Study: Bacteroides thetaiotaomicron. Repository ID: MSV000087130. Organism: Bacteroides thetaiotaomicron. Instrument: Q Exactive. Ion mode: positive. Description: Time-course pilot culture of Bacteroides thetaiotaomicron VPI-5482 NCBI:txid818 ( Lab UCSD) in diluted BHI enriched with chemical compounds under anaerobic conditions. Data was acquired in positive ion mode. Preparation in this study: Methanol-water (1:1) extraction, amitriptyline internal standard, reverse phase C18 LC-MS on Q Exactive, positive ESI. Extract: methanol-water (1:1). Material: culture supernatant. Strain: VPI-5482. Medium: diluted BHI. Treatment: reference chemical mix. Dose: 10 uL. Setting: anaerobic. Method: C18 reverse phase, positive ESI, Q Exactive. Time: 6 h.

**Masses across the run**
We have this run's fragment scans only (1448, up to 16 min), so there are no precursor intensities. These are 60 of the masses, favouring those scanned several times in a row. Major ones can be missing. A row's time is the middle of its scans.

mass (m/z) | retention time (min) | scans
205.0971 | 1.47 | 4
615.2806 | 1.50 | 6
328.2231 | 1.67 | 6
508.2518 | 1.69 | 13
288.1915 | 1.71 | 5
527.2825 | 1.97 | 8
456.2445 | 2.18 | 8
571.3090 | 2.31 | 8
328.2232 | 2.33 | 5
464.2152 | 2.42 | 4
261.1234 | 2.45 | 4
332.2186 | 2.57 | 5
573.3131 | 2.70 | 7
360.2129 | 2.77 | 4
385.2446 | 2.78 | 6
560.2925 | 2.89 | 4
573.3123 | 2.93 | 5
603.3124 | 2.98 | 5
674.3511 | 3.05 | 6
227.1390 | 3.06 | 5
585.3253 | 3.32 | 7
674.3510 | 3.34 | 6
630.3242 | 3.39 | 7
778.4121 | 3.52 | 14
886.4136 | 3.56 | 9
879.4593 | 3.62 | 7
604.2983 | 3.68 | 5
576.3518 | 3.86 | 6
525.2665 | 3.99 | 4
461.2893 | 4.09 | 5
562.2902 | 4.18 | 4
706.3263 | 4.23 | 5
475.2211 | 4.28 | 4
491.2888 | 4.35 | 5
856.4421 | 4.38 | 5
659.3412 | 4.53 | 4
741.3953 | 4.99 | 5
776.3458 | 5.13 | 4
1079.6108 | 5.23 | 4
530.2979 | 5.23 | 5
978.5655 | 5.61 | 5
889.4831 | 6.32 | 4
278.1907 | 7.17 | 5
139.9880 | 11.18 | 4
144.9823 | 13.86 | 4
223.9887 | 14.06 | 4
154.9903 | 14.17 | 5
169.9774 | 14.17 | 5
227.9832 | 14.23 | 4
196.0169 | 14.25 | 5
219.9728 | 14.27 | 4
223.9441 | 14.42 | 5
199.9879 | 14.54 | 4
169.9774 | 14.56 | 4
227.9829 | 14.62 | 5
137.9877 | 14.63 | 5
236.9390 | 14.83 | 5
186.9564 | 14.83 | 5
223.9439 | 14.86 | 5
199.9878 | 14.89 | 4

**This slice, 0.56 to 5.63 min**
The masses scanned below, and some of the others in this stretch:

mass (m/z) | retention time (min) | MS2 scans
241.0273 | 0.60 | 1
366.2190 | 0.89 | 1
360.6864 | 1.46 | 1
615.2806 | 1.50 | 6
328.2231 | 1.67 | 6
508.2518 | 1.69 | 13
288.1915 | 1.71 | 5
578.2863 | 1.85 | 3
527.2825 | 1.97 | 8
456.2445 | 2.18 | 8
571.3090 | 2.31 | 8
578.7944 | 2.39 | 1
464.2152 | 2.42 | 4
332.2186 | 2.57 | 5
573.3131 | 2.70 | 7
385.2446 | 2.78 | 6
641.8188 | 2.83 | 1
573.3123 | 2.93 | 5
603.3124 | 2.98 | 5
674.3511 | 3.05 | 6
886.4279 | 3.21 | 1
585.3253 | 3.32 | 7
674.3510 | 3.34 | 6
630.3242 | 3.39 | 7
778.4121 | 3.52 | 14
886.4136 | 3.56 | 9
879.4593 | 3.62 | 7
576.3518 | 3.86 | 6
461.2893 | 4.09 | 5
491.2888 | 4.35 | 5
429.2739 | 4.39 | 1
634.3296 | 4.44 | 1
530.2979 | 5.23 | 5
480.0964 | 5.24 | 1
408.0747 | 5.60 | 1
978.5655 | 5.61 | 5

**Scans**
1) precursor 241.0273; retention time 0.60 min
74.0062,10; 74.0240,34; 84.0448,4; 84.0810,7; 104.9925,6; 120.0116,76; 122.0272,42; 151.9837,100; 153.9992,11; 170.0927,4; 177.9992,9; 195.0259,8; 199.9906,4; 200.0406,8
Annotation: Low-mass fragments fit 74.0240 C2H4NO2+.

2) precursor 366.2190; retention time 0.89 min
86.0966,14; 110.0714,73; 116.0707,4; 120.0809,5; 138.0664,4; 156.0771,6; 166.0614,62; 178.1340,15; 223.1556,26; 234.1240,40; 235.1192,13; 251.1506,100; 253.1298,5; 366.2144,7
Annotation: Low-mass fragments fit 156.0771 C6H10N3O2+, 110.0714 C5H8N3+, 86.0966 C5H12N+. Commonly read as 110.0714 (histidine immonium), though other structures fit.

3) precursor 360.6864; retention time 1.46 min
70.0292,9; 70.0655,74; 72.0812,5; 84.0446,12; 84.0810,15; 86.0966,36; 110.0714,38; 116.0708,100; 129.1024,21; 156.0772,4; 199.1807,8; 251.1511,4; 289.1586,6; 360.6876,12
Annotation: Low-mass fragments fit 129.1024 C6H13N2O+, 116.0708 C5H10NO2+, 110.0714 C5H8N3+, 86.0966 C5H12N+, 84.0810 C5H10N+, 84.0446 C4H6NO+, 70.0655 C4H8N+, 70.0292 C3H4NO+. Commonly read as 110.0714 (histidine immonium), 86.0966 (leucine or isoleucine immonium), 70.0655 (proline immonium), though other structures fit.

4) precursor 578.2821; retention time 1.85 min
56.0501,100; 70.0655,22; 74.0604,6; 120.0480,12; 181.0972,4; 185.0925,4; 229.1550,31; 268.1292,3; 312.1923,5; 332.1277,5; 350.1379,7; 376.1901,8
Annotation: Low-mass fragments fit 74.0604 C3H8NO+, 70.0655 C4H8N+, 56.0501 C3H6N+. Commonly read as 70.0655 (proline immonium), though other structures fit.

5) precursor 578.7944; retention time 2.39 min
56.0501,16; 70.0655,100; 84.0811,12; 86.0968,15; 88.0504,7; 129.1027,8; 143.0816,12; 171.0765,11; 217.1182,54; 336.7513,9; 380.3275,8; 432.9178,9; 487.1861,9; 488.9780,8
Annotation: Low-mass fragments fit 171.0765 C7H11N2O3+, 143.0816 C6H11N2O2+, 129.1027 C6H13N2O+, 86.0968 C5H12N+, 84.0811 C5H10N+, 70.0655 C4H8N+, 56.0501 C3H6N+. Commonly read as 70.0655 (proline immonium), though other structures fit.

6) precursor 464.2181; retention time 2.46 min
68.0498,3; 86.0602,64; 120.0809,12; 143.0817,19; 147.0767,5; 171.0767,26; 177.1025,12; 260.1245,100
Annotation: Tentative formulas, best first: C26H30N3O5+ 0.74. Top candidate: [M+H]+ of C26H29N3O5. If C26H30N3O5+: fragment formulas: 260.1245 C10H18N3O5+, 177.1025 C10H13N2O+, 171.0767 C7H11N2O3+, 147.0767 C5H11N2O3+, 143.0817 C6H11N2O2+, 120.0809 C8H10N+, 86.0602 C4H8NO+.

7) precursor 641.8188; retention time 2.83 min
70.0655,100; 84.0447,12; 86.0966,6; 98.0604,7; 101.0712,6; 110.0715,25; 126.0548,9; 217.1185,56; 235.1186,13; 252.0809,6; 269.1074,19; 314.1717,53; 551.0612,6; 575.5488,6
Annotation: Low-mass fragments fit 126.0548 C6H8NO2+, 110.0715 C5H8N3+, 101.0712 C4H9N2O+, 98.0604 C5H8NO+, 86.0966 C5H12N+, 84.0447 C4H6NO+, 70.0655 C4H8N+. Commonly read as 110.0715 (histidine immonium), 70.0655 (proline immonium), though other structures fit.

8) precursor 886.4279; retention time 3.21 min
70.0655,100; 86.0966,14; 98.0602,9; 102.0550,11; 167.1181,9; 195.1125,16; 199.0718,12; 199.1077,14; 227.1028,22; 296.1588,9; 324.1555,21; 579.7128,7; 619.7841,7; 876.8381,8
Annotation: Low-mass fragments fit 167.1181 C9H15N2O+, 102.0550 C4H8NO2+, 98.0602 C5H8NO+, 86.0966 C5H12N+, 70.0655 C4H8N+. Commonly read as 70.0655 (proline immonium), though other structures fit.

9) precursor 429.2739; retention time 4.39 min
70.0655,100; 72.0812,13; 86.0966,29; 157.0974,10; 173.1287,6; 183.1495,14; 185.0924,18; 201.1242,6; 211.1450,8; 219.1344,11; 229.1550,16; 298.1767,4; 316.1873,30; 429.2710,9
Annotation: Low-mass fragments fit 173.1287 C8H17N2O2+, 157.0974 C7H13N2O2+, 86.0966 C5H12N+, 72.0812 C4H10N+, 70.0655 C4H8N+. Commonly read as 86.0966 (leucine or isoleucine immonium), 70.0655 (proline immonium), though other structures fit.

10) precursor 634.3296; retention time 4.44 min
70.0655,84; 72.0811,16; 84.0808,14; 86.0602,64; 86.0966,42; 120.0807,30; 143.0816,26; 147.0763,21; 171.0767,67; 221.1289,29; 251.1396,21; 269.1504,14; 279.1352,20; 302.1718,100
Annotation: Low-mass fragments fit 171.0767 C7H11N2O3+, 147.0763 C5H11N2O3+, 143.0816 C6H11N2O2+, 120.0807 C8H10N+, 86.0966 C5H12N+, 86.0602 C4H8NO+, 84.0808 C5H10N+, 72.0811 C4H10N+, 70.0655 C4H8N+. Commonly read as 120.0807 (phenylalanine immonium), 86.0966 (leucine or isoleucine immonium), 70.0655 (proline immonium), though other structures fit. Tentative formulas, best first: C27H48N5O12+ 0.23.

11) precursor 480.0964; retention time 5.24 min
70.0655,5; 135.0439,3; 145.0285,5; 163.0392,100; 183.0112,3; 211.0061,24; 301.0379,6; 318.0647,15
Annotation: C21H22NO10S+; most likely C21H21NO10S as [M+H]+. No structure assigned. Estimated probability 0.95. Class: Cinnamic acids and derivatives.
Annotated peaks: 70.0655 C4H8N+ | 145.0285 C9H5O2+ | 163.0392 C9H7O3+ | 211.0061 C9H7O4S+ | 301.0379 C12H13O7S+ | 318.0647 C12H16NO7S+

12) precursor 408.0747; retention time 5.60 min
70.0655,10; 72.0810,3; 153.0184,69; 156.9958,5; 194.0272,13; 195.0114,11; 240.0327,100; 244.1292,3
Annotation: C18H18NO8S+; most likely C18H17NO8S as [M+H]+. No structure assigned. Estimated probability 0.86.
Structure candidates for C18H17NO8S [M+H]+, most likely first: NC(CSc1c(C2CC(=O)c3c(O)cc(O)cc3O2)ccc(O)c1O)C(=O)O (in silico), p=0.11 | not listed, p=0.89
Annotated peaks: 70.0655 C4H8N+ | 153.0184 C7H5O4+ | 156.9958 C6H5O3S+ | 194.0272 C9H8NO2S+ | 195.0114 C9H7O3S+ | 240.0327 C10H10NO4S+

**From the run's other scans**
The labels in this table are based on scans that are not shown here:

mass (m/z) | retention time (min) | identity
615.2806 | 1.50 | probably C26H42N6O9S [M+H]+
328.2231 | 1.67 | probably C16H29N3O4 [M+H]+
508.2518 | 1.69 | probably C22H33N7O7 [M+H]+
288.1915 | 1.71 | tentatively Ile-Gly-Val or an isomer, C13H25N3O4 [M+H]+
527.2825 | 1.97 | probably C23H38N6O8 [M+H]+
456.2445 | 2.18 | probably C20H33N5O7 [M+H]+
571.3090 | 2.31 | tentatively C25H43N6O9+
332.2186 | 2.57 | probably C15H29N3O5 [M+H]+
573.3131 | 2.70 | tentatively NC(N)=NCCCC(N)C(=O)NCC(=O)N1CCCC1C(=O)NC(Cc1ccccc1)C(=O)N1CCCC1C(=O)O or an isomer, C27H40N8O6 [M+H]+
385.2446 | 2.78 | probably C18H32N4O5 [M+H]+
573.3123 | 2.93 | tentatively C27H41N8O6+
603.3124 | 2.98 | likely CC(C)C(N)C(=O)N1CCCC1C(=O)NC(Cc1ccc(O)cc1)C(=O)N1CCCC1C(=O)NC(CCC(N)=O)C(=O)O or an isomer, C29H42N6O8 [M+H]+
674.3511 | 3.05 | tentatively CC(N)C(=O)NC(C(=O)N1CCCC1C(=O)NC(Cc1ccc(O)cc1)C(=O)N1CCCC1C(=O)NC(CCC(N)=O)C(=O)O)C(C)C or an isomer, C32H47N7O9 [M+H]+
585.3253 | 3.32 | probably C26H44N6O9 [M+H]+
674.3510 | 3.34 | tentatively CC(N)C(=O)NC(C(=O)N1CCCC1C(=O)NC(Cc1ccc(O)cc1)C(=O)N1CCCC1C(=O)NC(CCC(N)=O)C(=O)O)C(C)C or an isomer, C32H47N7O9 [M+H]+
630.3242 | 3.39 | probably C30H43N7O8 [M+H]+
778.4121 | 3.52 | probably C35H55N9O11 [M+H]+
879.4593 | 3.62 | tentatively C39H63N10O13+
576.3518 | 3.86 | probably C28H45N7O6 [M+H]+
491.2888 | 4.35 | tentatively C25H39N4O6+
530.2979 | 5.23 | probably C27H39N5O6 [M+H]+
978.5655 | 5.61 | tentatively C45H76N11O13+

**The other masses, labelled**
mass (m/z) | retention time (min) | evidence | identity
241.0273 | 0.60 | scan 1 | unknown
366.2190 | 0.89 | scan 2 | unknown
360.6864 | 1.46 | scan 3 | unknown
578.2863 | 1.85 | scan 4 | unknown
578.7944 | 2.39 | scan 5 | unknown
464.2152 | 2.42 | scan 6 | unknown
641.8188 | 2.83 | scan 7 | unknown
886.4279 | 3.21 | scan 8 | unknown
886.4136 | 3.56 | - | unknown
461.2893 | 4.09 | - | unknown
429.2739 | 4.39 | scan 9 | unknown
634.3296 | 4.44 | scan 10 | unknown
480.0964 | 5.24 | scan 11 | probably C21H21NO10S [M+H]+
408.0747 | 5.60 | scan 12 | probably C18H17NO8S [M+H]+